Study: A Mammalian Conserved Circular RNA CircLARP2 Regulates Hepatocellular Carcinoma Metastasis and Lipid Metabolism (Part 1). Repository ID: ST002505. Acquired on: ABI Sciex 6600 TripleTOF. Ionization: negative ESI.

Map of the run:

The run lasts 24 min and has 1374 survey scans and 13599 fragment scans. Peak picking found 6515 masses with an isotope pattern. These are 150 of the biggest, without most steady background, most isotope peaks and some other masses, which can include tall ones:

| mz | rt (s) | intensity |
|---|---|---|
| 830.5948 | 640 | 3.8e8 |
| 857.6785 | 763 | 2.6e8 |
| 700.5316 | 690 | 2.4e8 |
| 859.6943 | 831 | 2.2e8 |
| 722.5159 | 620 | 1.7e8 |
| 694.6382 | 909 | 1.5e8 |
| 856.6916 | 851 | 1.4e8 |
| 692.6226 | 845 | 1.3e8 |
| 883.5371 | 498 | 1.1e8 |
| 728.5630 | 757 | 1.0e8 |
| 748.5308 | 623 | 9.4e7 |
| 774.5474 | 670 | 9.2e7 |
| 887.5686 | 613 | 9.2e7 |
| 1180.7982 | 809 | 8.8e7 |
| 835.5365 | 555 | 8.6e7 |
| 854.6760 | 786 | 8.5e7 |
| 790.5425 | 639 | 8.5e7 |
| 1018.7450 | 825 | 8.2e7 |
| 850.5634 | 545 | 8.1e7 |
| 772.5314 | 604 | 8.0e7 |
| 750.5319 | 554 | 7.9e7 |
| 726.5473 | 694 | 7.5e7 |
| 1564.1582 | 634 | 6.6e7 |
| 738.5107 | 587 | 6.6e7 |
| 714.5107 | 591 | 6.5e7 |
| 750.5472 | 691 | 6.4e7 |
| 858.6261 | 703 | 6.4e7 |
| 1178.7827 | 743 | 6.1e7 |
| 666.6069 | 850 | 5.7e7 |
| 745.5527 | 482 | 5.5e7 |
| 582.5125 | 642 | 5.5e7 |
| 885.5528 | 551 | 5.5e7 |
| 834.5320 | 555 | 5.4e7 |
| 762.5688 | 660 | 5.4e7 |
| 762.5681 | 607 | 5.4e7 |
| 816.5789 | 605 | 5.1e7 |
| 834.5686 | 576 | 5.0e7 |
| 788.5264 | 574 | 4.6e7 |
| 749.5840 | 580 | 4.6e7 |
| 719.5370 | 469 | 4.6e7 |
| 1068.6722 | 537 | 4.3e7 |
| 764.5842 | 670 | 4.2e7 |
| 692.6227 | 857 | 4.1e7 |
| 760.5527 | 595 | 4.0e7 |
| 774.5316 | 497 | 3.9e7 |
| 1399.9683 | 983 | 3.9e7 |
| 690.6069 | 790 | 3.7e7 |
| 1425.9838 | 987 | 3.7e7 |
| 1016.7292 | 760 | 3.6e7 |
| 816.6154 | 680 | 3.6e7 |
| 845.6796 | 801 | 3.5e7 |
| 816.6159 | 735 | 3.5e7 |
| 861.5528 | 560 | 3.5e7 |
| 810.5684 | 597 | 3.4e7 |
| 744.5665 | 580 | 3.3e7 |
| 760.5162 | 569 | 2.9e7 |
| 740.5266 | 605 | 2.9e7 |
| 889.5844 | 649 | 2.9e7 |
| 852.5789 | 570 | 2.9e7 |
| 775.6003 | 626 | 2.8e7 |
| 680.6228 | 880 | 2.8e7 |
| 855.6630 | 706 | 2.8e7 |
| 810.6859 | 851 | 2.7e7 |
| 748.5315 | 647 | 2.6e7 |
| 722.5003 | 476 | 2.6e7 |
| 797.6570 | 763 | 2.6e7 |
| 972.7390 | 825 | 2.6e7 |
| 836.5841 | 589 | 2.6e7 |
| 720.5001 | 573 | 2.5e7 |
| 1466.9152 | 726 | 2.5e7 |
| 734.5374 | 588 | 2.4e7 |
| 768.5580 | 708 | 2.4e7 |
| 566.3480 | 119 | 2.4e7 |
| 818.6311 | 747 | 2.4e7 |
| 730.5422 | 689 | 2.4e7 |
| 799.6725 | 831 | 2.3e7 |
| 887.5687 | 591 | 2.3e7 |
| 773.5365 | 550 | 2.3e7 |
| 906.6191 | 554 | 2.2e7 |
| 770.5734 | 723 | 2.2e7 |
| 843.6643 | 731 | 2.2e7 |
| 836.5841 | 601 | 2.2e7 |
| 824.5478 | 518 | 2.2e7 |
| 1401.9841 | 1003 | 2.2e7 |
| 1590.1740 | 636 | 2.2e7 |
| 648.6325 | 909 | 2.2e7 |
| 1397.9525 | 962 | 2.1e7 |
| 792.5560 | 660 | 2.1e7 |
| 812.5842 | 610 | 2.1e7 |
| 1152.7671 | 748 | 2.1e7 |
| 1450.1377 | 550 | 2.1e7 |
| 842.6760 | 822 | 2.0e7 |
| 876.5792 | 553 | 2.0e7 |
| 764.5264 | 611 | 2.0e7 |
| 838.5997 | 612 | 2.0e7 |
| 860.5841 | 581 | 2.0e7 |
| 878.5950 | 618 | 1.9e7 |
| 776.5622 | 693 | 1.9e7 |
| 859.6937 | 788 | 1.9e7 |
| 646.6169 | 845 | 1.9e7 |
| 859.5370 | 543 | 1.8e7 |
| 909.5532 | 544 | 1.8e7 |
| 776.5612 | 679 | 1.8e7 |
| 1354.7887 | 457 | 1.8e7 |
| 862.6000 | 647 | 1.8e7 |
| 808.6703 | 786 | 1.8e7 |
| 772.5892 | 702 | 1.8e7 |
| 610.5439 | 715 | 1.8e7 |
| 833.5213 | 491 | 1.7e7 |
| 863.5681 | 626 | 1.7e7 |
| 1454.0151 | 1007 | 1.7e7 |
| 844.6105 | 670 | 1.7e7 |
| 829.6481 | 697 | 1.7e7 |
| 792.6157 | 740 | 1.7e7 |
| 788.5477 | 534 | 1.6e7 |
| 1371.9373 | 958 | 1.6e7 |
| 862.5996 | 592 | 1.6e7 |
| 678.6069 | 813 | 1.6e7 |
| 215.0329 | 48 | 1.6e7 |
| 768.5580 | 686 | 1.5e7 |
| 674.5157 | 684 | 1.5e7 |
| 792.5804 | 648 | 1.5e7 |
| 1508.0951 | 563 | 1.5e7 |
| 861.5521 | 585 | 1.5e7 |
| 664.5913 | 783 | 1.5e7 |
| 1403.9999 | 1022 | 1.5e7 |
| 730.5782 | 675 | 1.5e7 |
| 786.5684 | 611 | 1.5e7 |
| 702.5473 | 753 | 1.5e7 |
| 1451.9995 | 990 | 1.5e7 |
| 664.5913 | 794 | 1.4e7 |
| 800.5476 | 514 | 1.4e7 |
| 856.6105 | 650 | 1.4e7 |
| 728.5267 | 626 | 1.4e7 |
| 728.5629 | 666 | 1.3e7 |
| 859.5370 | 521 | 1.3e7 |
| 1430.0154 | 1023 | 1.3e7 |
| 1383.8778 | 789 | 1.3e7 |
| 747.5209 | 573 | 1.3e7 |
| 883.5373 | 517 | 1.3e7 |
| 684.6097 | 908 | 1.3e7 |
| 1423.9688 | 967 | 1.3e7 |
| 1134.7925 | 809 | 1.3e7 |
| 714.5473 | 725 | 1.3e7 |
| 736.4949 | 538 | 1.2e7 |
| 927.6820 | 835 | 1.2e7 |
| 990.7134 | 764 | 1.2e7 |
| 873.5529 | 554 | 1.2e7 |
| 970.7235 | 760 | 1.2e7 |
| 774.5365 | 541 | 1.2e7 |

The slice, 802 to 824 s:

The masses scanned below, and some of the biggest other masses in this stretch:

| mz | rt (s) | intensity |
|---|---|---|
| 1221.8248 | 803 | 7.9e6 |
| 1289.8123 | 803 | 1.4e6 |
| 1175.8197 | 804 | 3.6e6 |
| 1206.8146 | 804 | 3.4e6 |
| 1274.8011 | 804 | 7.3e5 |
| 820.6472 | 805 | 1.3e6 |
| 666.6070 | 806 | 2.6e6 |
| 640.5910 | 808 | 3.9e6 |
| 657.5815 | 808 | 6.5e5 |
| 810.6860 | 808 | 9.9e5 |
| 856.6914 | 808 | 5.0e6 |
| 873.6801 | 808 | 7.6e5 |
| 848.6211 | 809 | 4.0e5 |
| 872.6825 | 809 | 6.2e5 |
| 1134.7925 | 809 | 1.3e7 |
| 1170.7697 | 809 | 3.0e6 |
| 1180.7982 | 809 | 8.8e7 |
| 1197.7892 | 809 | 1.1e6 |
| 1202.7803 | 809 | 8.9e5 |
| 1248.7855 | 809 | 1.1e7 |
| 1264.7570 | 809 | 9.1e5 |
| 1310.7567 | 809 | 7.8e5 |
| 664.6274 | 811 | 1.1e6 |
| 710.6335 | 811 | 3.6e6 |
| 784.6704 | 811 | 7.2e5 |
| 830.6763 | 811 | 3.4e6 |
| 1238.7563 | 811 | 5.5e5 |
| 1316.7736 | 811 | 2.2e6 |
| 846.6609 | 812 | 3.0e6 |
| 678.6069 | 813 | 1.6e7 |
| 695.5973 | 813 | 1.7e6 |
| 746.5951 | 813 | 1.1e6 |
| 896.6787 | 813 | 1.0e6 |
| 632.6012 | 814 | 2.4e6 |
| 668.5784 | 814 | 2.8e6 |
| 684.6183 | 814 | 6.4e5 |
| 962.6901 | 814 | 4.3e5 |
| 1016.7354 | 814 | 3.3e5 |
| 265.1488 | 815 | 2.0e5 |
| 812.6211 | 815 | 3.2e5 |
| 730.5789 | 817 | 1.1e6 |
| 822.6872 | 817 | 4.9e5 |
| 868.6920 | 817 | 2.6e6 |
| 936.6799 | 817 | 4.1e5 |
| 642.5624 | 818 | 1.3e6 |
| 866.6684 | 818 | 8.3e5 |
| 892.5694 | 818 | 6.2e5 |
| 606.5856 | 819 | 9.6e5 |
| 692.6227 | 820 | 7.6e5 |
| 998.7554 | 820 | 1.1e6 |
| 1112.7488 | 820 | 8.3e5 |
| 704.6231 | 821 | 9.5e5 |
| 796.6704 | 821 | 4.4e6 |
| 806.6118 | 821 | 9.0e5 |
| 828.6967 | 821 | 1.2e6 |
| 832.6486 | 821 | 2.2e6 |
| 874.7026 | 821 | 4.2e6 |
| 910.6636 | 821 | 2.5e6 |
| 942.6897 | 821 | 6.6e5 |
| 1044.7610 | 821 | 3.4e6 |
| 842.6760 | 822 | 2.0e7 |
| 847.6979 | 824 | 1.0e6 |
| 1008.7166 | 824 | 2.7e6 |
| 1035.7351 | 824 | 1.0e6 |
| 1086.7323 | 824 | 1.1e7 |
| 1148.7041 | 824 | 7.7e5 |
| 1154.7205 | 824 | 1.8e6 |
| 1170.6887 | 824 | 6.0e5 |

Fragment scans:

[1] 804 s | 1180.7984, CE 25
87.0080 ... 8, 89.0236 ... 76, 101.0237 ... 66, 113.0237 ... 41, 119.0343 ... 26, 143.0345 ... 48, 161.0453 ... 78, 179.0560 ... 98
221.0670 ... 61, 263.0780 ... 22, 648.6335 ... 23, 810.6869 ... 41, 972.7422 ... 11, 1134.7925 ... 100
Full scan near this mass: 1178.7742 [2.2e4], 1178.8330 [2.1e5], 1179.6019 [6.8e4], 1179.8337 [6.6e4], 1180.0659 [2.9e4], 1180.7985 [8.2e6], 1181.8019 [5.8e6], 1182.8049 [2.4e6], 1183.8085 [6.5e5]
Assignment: Ion formula C61H114NO20-; adduct and structure open.
Annotated peaks:
1134.7925: C60H112NO18- loss of CH2O2
810.6869: C48H92NO8-
263.0780: C10H15O8-
221.0670: C8H13O7-
179.0560: C6H11O6-
161.0453: C6H9O5-
143.0345: C6H7O4-

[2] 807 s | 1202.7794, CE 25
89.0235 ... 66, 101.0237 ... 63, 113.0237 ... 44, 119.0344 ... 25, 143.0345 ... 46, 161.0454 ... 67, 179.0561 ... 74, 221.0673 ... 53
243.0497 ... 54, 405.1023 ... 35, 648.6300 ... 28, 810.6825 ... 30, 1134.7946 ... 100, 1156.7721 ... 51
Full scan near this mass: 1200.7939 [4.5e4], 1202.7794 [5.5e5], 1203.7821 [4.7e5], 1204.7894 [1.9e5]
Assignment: Comes out with scan 1, and the two masses fit one molecule, C60H113NO18, as [M+HCOO]- there and [M-H+HCOONa]- here. The ion is then C61H113NNaO20-.
Annotated peaks:
1156.7721: C60H111NNaO18- loss of CH2O2
1134.7946: C60H112NO18- loss of CHNaO2
810.6825: C46H93NNaO8-
405.1023: C14H22NaO12-
243.0497: C8H12NaO7-
221.0673: C8H13O7-
179.0561: C6H11O6-
161.0454: C6H9O5-
143.0345: C6H7O4-
119.0344: C4H7O4-

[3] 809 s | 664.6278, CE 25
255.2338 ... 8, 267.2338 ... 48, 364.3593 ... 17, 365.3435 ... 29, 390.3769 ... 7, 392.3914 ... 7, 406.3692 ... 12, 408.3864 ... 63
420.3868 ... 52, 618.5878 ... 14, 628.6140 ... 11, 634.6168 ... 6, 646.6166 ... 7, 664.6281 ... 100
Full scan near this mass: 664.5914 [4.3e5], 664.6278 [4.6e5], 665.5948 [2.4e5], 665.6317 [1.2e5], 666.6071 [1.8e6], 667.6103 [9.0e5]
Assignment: Ion formula C42H82NO4-; adduct and structure open. Likely class: Sphingolipids.
Annotated peaks:
664.6281: precursor
646.6166: C42H80NO3- loss of H2O
634.6168: C41H80NO3- loss of CH2O
420.3868: C27H50NO2-
408.3864: C26H50NO2-
406.3692: C26H48NO2-
392.3914: C26H50NO-
365.3435: C24H45O2-
364.3593: C24H46NO-
267.2338: C17H31O2-
255.2338: C16H31O2-

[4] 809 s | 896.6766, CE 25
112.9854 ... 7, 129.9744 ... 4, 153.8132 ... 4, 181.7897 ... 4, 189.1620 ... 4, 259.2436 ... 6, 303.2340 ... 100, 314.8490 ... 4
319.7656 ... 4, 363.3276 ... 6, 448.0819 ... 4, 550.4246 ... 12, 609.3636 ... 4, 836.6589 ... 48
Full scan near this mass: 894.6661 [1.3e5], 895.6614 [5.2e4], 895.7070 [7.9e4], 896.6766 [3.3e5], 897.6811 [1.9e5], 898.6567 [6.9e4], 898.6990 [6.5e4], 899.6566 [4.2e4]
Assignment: Likely the lipid PC O-42:4 (C50H94NO7P, [M+HCOO]-).
Annotated peaks:
550.4246: C29H61NO6P-
363.3276: C24H43O2-
303.2340: C20H31O2-
259.2436: C19H31-

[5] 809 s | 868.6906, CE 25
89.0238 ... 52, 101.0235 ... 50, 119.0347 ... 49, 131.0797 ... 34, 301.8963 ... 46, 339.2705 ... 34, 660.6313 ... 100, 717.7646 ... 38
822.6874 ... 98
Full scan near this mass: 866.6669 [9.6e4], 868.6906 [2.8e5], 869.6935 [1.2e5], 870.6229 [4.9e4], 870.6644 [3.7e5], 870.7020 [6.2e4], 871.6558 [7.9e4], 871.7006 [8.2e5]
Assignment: Ion formula C50H94NO10-; adduct and structure open.
Annotated peaks:
822.6874: C49H92NO8- loss of CH2O2
660.6313: C43H82NO3-
339.2705: C24H35O-
119.0347: C4H7O4-
89.0238: C3H5O3-

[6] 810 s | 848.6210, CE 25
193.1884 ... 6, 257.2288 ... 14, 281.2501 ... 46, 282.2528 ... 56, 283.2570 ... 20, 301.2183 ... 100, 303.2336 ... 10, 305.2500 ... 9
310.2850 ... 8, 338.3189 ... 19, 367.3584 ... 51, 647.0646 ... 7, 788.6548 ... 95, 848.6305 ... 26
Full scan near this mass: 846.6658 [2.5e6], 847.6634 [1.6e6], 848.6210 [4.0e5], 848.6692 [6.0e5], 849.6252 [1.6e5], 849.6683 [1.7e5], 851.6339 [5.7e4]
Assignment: Ion C49H87NO8P-, likely [M-H]- of C49H88NO8P; structure open.
Annotated peaks:
367.3584: C24H47O2-
305.2500: C20H33O2-
303.2336: C20H31O2-
301.2183: C20H29O2-
281.2501: C18H33O2-
257.2288: C19H29-

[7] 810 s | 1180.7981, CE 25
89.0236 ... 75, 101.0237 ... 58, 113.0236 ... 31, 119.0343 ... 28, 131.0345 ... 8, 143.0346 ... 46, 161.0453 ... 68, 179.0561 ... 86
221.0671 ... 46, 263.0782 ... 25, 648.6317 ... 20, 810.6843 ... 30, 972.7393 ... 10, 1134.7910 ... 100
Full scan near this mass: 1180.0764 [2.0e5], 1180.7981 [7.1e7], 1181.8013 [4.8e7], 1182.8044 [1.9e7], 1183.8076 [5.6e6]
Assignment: Ion formula C61H114NO20-; adduct and structure open.
Annotated peaks:
1134.7910: C60H112NO18- loss of CH2O2
972.7393: C54H102NO13-
810.6843: C48H92NO8-
263.0782: C10H15O8-
221.0671: C8H13O7-
179.0561: C6H11O6-
161.0453: C6H9O5-
143.0346: C6H7O4-
131.0345: C5H7O4-

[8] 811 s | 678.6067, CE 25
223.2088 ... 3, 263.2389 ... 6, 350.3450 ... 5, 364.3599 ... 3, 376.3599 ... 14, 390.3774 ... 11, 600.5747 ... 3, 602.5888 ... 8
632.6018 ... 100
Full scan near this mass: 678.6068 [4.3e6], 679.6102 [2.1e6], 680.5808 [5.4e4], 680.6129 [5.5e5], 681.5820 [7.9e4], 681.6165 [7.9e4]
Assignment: Ion formula C42H80NO5-; adduct and structure open. Likely class: Sphingolipids.
Annotated peaks:
632.6018: C41H78NO3- loss of CH2O2
602.5888: C40H76NO2- loss of C2H4O3
376.3599: C25H46NO-
263.2389: C18H31O-

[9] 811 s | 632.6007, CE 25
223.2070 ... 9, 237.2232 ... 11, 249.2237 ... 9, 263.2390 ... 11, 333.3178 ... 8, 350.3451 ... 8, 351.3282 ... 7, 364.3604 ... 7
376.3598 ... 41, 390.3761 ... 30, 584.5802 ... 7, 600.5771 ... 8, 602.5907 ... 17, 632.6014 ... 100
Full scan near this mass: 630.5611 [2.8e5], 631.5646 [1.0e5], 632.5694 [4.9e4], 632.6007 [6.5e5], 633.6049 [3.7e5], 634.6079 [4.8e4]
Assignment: Comes out with scan 8, and together they fit one molecule, C41H79NO3, as [M+HCOO]- there and [M-H]- here. The ion is then C41H78NO3-.
Annotated peaks:
632.6014: precursor
602.5907: C40H76NO2- loss of CH2O
584.5802: C40H74NO- loss of CH4O2
390.3761: C26H48NO-
376.3598: C25H46NO-
364.3604: C24H46NO-
351.3282: C23H43O2-
333.3178: C23H41O-
263.2390: C18H31O-
249.2237: C17H29O-
237.2232: C16H29O-
223.2070: C15H27O-

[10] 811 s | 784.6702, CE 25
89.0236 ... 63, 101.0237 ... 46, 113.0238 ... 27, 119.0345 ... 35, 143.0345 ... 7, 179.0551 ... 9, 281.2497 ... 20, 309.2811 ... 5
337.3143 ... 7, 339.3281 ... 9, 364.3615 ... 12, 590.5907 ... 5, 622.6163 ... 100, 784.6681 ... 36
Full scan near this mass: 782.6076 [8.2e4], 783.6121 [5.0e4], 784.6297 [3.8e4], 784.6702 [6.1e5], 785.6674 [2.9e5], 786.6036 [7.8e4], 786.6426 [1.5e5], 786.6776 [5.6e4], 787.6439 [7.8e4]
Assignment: Ion C46H90NO8-, likely [M-H]- of C46H91NO8; structure open.
Annotated peaks:
784.6681: precursor
622.6163: C40H80NO3-
590.5907: C39H76NO2-
339.3281: C22H43O2-
309.2811: C20H37O2-
281.2497: C18H33O2-
143.0345: C6H7O4-
119.0345: C4H7O4-
113.0238: C5H5O3-

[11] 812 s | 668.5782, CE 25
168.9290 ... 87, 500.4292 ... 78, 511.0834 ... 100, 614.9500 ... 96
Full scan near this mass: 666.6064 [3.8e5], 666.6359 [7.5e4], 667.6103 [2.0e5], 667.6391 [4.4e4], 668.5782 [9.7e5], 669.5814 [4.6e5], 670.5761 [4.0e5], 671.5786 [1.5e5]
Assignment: Appears at about the same time as scan 8, and the two masses fit one molecule, C41H79NO3, as [M+HCOO]- there and [M+Cl]- here. So this ion is probably C41H79ClNO3-.

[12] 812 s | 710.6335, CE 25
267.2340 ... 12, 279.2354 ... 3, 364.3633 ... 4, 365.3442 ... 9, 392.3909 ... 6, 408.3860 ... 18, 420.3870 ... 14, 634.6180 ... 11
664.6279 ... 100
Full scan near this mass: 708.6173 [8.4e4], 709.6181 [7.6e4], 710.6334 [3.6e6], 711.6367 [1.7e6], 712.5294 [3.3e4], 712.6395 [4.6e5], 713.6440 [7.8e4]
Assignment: Ion formula C43H84NO6-; adduct and structure open.
Annotated peaks:
664.6279: C42H82NO4- loss of CH2O2
634.6180: C41H80NO3- loss of C2H4O3
420.3870: C27H50NO2-
408.3860: C26H50NO2-
392.3909: C26H50NO-
365.3442: C24H45O2-
267.2340: C17H31O2-

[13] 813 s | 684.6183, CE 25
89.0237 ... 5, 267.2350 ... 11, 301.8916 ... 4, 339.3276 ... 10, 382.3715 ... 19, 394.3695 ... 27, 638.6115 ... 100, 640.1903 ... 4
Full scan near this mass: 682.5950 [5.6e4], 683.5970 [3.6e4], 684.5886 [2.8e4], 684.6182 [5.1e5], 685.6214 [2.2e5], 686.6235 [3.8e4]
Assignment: Ion formula C41H82NO6-; adduct and structure open. Likely class: Sphingolipids.
Annotated peaks:
638.6115: C40H80NO4- loss of CH2O2
394.3695: C25H48NO2-
339.3276: C22H43O2-
89.0237: C3H5O3-

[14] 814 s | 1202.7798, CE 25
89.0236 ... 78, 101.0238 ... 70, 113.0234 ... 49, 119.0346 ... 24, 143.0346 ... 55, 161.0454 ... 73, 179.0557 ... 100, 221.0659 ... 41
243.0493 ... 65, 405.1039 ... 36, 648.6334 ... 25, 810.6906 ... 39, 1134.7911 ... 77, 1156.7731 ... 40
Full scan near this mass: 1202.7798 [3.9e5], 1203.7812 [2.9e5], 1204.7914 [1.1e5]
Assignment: Comes out with scan 1, and together they fit one molecule, C60H113NO18, as [M+HCOO]- there and [M-H+HCOONa]- here. So this ion is probably C61H113NNaO20-.
Annotated peaks:
1156.7731: C60H111NNaO18- loss of CH2O2
405.1039: C16H21O12-
243.0493: C8H12NaO7-
179.0557: C6H11O6-
161.0454: C6H9O5-
143.0346: C6H7O4-
119.0346: C4H7O4-
101.0238: C4H5O3-

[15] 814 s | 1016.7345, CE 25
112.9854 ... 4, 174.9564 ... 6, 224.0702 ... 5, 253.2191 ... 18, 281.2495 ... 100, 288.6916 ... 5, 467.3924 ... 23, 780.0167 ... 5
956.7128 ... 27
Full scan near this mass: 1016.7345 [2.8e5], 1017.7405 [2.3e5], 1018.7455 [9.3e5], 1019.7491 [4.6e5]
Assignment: Ion formula C59H103NO10P-; adduct and structure open. Likely class: Glycerophospholipids.
Annotated peaks:
956.7128: C57H99NO8P- loss of C2H4O2
281.2495: C18H33O2-
253.2191: C16H29O2-
224.0702: C7H15NO5P-

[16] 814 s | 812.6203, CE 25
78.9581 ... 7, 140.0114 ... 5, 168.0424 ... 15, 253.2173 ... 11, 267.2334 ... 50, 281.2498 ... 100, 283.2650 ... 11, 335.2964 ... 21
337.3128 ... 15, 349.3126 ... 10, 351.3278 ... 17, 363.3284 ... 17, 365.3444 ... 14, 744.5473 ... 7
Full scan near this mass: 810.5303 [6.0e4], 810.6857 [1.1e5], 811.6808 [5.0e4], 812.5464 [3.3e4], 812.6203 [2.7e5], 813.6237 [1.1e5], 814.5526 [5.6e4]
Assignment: Fragments are those of a phosphatidylethanolamine. Mass fits PE 41:2, C46H88NO8P, as [M-H]-.
Annotated peaks:
365.3444: C24H45O2-
363.3284: C24H43O2-
351.3278: C23H43O2-
349.3126: C23H41O2-
337.3128: C22H41O2-
335.2964: C22H39O2-
283.2650: C18H35O2-
281.2498: C18H33O2-
267.2334: C17H31O2-
253.2173: C16H29O2-
168.0424: C8H8O4-•
140.0114: C2H7NO4P-

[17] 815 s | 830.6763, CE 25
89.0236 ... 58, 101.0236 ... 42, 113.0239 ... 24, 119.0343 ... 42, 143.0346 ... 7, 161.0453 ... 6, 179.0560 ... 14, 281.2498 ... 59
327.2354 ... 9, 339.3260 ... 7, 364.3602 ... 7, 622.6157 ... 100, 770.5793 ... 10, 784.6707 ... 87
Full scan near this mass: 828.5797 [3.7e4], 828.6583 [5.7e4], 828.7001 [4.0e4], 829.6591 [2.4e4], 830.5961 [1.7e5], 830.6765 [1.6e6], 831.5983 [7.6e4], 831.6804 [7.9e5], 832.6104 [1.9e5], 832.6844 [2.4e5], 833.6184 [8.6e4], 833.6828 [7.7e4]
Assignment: Appears at about the same time as scan 10, and the two masses fit one molecule, C46H91NO8, as [M-H]- there and [M+HCOO]- here. So this ion is probably C47H92NO10-.
Annotated peaks:
784.6707: C46H90NO8- loss of CH2O2
622.6157: C40H80NO3-
364.3602: C24H46NO-
281.2498: C18H33O2-
179.0560: C6H11O6-
161.0453: C6H9O5-
143.0346: C6H7O4-
113.0239: C5H5O3-

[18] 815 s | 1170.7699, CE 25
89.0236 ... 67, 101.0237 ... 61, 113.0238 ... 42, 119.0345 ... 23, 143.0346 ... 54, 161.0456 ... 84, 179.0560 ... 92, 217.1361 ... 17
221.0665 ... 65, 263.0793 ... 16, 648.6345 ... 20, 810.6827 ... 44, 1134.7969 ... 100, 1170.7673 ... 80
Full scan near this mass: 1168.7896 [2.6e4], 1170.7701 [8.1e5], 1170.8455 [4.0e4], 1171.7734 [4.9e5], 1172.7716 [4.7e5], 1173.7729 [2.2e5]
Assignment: Comes out with scan 1, and together they fit one molecule, C60H113NO18, as [M+HCOO]- there and [M+Cl]- here. That would make the ion C60H113ClNO18-.

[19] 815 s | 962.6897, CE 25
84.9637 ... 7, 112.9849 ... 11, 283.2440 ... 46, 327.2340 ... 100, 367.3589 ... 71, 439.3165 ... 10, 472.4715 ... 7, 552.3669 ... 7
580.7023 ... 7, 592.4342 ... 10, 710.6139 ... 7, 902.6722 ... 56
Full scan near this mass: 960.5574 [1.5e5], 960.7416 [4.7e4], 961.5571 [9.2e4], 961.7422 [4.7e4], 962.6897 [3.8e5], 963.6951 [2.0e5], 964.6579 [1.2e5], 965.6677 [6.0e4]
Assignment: Level 3: PC 22:6_24:0 | C54H96NO8P | [M+HCOO]-.
Annotated peaks:
367.3589: C24H47O2-
327.2340: C22H31O2-
283.2440: C21H31-

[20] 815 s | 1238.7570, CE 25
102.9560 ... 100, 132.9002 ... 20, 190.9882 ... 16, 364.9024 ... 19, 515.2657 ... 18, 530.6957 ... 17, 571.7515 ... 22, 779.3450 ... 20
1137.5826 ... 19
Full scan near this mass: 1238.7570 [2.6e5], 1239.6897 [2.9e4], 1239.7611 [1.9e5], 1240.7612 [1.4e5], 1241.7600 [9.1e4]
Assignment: Ion formula probably C61H114ClNNaO20-. Another ion of the same compound would help confirm this.

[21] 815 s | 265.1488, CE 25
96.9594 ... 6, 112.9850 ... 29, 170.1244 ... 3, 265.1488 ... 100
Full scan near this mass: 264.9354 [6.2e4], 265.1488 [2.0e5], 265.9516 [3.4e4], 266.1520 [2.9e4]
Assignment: Ion formula C12H25O4S-; adduct and structure open.

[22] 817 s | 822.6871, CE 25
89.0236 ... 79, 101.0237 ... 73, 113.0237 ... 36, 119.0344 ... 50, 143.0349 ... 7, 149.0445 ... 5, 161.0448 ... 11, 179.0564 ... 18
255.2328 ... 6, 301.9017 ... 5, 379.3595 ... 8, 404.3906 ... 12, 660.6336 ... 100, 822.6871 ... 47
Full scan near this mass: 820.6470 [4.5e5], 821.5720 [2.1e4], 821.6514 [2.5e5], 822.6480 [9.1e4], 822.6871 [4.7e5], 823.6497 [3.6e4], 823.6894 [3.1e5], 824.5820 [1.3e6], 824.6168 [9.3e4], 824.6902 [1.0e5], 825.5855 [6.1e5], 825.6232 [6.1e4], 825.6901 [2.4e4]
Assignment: Appears at about the same time as scan 5, and together they fit one molecule, C49H93NO8, as [M+HCOO]- there and [M-H]- here. [M-H]- of HexCer 43:2;O2, C49H93NO8.

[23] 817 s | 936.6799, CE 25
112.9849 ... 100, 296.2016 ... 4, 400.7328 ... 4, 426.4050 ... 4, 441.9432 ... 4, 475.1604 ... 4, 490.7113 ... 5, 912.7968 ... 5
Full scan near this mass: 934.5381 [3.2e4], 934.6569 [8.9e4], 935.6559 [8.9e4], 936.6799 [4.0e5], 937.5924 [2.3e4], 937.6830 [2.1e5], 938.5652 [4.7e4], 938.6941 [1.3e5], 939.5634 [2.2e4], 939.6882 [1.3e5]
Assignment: Elutes with scan 22, and the two masses fit one molecule, C49H93NO8, as [M-H]- there and [M+CF3COO]- here. So this ion is probably C51H93F3NO10-.
Annotated peaks:
475.1604: C22H26F3O8-
112.9849: C2F3O2-

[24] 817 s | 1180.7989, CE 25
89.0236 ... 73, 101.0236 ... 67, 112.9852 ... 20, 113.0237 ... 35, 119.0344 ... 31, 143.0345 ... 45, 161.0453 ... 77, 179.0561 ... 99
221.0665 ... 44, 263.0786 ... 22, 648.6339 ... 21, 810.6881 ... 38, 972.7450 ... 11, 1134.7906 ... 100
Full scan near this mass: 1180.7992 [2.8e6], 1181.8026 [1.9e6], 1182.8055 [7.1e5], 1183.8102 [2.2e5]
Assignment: Ion formula C61H114NO20-; adduct and structure open.
Annotated peaks:
1134.7906: C60H112NO18- loss of CH2O2
263.0786: C10H15O8-
221.0665: C8H13O7-
179.0561: C6H11O6-
161.0453: C6H9O5-
143.0345: C6H7O4-
119.0344: C4H7O4-

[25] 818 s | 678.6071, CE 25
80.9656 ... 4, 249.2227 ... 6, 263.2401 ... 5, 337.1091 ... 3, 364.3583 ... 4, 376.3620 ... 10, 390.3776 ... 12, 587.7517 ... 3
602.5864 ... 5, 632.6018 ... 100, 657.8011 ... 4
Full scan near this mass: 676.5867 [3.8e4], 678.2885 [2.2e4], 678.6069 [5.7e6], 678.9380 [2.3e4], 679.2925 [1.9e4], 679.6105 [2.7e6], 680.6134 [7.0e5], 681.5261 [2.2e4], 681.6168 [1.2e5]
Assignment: Ion formula C42H80NO5-; adduct and structure open.
Annotated peaks:
632.6018: C41H78NO3- loss of CH2O2
249.2227: C17H29O-

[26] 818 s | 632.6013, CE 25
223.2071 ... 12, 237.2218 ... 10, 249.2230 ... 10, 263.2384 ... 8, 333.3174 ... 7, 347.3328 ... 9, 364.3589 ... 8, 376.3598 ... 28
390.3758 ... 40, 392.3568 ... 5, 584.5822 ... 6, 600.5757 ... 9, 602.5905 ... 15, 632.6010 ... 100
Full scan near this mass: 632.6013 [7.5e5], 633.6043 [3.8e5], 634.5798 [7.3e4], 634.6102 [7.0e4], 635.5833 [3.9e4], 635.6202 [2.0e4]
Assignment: Elutes with scan 8, and together they fit one molecule, C41H79NO3, as [M+HCOO]- there and [M-H]- here. That would make the ion C41H78NO3-.
Annotated peaks:
632.6010: precursor
602.5905: C40H76NO2- loss of CH2O
600.5757: C40H74NO2- loss of CH4O
390.3758: C26H48NO-
376.3598: C25H46NO-
364.3589: C24H46NO-
347.3328: C24H43O-
333.3174: C23H41O-
263.2384: C18H31O-
249.2230: C17H29O-
223.2071: C15H27O-

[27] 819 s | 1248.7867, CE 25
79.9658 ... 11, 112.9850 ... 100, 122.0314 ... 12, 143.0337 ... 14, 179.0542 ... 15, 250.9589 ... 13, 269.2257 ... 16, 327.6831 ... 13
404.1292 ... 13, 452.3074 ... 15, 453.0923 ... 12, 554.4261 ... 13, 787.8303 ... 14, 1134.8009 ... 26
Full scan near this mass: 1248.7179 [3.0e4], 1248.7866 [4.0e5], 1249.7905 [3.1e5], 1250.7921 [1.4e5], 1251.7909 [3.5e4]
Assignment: This mass peaks at the same time as that of scan 1, and the two masses fit one molecule, C60H113NO18, as [M+HCOO]- there and [M+HCOO+HCOONa]- here. The ion is then C62H115NNaO22-.
Annotated peaks:
787.8303: C54H107O2-
143.0337: C4H8NaO4-
112.9850: C2H2NaO4-

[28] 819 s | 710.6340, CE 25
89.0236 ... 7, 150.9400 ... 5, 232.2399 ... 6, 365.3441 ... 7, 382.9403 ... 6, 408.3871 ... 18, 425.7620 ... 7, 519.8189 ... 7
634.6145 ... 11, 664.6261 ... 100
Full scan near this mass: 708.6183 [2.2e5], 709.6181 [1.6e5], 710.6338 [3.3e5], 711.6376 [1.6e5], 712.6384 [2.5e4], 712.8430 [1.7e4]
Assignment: Ion formula C43H84NO6-; adduct and structure open.
Annotated peaks:
664.6261: C42H82NO4- loss of CH2O2
634.6145: C41H80NO3- loss of C2H4O3
408.3871: C26H50NO2-
365.3441: C24H45O2-

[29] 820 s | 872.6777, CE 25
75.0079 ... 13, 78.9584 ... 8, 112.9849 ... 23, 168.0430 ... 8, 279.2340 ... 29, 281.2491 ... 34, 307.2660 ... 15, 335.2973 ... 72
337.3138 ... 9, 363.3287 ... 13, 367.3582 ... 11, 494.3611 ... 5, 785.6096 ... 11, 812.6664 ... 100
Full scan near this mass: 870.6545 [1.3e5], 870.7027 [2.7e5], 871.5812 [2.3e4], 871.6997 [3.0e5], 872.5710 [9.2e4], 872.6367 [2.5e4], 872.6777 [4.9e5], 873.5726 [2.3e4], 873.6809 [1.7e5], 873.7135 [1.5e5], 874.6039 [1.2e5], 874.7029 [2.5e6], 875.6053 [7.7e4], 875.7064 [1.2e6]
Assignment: Ion formula C49H95NO9P-; adduct and structure open.
Annotated peaks:
785.6096: C45H86O8P- loss of C4H9NO
367.3582: C24H47O2-
363.3287: C24H43O2-
335.2973: C22H39O2-
307.2660: C20H35O2-
281.2491: C18H33O2-
279.2340: C18H31O2-
168.0430: C4H11NO4P-
78.9584: O3P-

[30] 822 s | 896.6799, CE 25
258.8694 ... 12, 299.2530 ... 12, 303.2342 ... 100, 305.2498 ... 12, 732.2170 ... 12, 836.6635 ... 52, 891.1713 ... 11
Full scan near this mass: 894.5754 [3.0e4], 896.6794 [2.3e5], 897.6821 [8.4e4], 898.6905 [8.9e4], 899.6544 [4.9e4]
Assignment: Ion formula C51H95NO9P-; adduct and structure open. A better scan would help confirm this.
Annotated peaks:
305.2498: C20H33O2-
303.2342: C20H31O2-

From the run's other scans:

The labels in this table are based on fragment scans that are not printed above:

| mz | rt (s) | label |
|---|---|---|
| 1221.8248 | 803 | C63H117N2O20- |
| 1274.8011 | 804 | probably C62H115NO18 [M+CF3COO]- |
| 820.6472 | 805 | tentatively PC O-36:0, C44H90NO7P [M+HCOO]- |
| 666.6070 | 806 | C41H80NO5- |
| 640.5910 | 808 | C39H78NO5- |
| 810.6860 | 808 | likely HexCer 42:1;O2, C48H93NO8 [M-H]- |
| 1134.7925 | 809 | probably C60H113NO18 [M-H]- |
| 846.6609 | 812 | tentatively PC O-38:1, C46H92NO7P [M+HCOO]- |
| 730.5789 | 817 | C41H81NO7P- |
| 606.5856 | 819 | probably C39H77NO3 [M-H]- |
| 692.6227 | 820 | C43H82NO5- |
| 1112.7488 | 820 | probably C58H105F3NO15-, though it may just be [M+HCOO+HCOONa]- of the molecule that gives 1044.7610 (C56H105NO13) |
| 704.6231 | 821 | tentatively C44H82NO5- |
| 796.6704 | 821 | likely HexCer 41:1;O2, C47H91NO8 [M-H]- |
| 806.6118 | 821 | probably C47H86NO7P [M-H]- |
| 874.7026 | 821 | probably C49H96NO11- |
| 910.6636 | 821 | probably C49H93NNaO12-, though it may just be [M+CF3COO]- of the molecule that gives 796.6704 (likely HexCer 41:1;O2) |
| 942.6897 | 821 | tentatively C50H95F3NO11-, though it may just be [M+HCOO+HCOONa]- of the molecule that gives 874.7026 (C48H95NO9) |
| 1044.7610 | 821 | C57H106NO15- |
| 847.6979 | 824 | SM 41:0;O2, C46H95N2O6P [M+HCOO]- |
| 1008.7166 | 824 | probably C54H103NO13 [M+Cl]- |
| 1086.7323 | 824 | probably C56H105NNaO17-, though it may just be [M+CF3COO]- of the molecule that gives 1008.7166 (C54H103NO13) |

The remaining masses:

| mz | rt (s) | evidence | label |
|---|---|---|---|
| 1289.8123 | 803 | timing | probably [M+HCOO+HCOONa]- of the molecule that gives 1221.8248 (C62H116N2O18) |
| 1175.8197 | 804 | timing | probably [M-H]- of the molecule that gives 1221.8248 (C62H116N2O18) |
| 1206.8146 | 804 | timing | probably [M+HCOO]- of the molecule that gives 1274.8011 (C62H115NO18) |
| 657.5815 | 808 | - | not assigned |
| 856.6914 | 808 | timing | probably [M+HCOO]- of the molecule that gives 810.6860 (likely HexCer 42:1;O2) |
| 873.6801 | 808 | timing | probably [M+NO3]- of the molecule that gives 810.6860 (likely HexCer 42:1;O2) |
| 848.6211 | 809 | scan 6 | probably C49H88NO8P [M-H]- |
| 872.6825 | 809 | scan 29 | C49H95NO9P- |
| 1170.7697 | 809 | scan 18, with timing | probably [M+Cl]- of the molecule that gives 1134.7925 (C60H113NO18) |
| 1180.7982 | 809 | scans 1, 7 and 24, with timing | probably [M+HCOO]- of the molecule that gives 1134.7925 (C60H113NO18) |
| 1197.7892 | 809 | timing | probably [M+NO3]- of the molecule that gives 1134.7925 (C60H113NO18) |
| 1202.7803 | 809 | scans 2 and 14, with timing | probably [M-H+HCOONa]- of the molecule that gives 1134.7925 (C60H113NO18) |
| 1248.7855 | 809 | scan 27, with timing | tentatively C62H115NNaO22-, though it may just be [M+CF3COO]- of the molecule that gives 1134.7925 (C60H113NO18) |
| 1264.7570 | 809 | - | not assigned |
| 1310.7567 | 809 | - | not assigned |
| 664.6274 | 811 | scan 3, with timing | C42H82NO4-, probably an in-source fragment of the molecule that gives 710.6335 (C43H84NO6-) |
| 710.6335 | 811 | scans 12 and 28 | C43H84NO6- |
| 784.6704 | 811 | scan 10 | probably C46H91NO8 [M-H]- |
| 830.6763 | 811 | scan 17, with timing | probably [M+HCOO]- of the molecule that gives 784.6704 (C46H91NO8) |
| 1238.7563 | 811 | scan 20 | tentatively C61H114ClNNaO20- |
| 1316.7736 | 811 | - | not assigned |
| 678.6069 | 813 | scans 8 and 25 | C42H80NO5-, which with 632.6012, 668.5784, 695.5973 and 746.5951 fits [M+HCOO]- of C41H79NO3 |
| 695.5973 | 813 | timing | probably [M+NO3]- of the molecule that gives 678.6069 (C41H79NO3) |
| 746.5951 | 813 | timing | probably [M+HCOO+HCOONa]- of the molecule that gives 678.6069 (C41H79NO3) |
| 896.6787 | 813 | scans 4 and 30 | likely PC O-42:4, C50H94NO7P [M+HCOO]- |
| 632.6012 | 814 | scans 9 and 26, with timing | probably [M-H]- of the molecule that gives 678.6069 (C41H79NO3) |
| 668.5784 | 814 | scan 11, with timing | probably [M+Cl]- of the molecule that gives 678.6069 (C41H79NO3) |
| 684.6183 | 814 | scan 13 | C41H82NO6- |
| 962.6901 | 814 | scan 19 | PC 22:6_24:0, C54H96NO8P [M+HCOO]- |
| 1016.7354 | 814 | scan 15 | C59H103NO10P- |
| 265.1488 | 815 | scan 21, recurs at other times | probably C12H25O4S- (perhaps background, or a peak's tail) |
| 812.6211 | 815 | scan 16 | PE 41:2, C46H88NO8P [M-H]- |
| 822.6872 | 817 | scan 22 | likely HexCer 43:2;O2, C49H93NO8 [M-H]- |
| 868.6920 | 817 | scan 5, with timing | probably [M+HCOO]- of the molecule that gives 822.6872 (likely HexCer 43:2;O2) |
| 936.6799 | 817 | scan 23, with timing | probably [M+CF3COO]- of the molecule that gives 822.6872 (likely HexCer 43:2;O2) |
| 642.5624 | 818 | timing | probably [M+Cl]- of the molecule that gives 606.5856 (C39H77NO3) |
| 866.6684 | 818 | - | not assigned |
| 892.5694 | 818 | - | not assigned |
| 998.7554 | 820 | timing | probably [M-H]- of the molecule that gives 1044.7610 (C56H105NO13) |
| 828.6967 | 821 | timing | probably [M-H]- of the molecule that gives 874.7026 (C48H95NO9) |
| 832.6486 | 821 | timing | probably [M+Cl]- of the molecule that gives 796.6704 (likely HexCer 41:1;O2) |
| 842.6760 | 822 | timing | probably [M+HCOO]- of the molecule that gives 796.6704 (likely HexCer 41:1;O2) |
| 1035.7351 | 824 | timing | probably [M+NO3]- of the molecule that gives 1008.7166 (C54H103NO13) |
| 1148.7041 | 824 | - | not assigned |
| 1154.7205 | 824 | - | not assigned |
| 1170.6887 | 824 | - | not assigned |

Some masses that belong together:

- At 803 s, 3 masses probably come from one molecule, C62H116N2O18: 1221.8248 [M+HCOO]-, 1175.8197 [M-H]- and 1289.8123 [M+HCOO+HCOONa]-.
- At 804 s, 2 masses probably come from one molecule, C62H115NO18: 1274.8011 [M+CF3COO]- and 1206.8146 [M+HCOO]-.
- At 808 s, 3 masses probably come from one molecule, likely HexCer 42:1;O2 (C48H93NO8): 810.6860 [M-H]-, 856.6914 [M+HCOO]- and 873.6801 [M+NO3]-.
- At 809 s, 5 masses probably come from one molecule, C60H113NO18: 1134.7925 [M-H]-, 1180.7982 [M+HCOO]-, 1170.7697 [M+Cl]-, 1197.7892 [M+NO3]- and 1202.7803 [M-H+HCOONa]-.
- At 811 s, 2 masses probably come from one molecule, C46H91NO8: 784.6704 [M-H]- and 830.6763 [M+HCOO]-.
- At 813 s, 5 masses probably come from one molecule, C41H79NO3: 678.6069 [M+HCOO]-, 632.6012 [M-H]-, 668.5784 [M+Cl]-, 695.5973 [M+NO3]- and 746.5951 [M+HCOO+HCOONa]-.
- At 817 s, 3 masses probably come from one molecule, likely HexCer 43:2;O2 (C49H93NO8): 822.6872 [M-H]-, 868.6920 [M+HCOO]- and 936.6799 [M+CF3COO]-.
- At 819 s, 2 masses probably come from one molecule, C39H77NO3: 606.5856 [M-H]- and 642.5624 [M+Cl]-.
- At 821 s, 3 masses probably come from one molecule, likely HexCer 41:1;O2 (C47H91NO8): 796.6704 [M-H]-, 842.6760 [M+HCOO]- and 832.6486 [M+Cl]-.
- At 821 s, 2 masses probably come from one molecule, C48H95NO9: 874.7026 [M+HCOO]- and 828.6967 [M-H]-.
- At 821 s, 2 masses probably come from one molecule, C56H105NO13: 1044.7610 [M+HCOO]- and 998.7554 [M-H]-.
- At 824 s, 2 masses probably come from one molecule, C54H103NO13: 1008.7166 [M+Cl]- and 1035.7351 [M+NO3]-.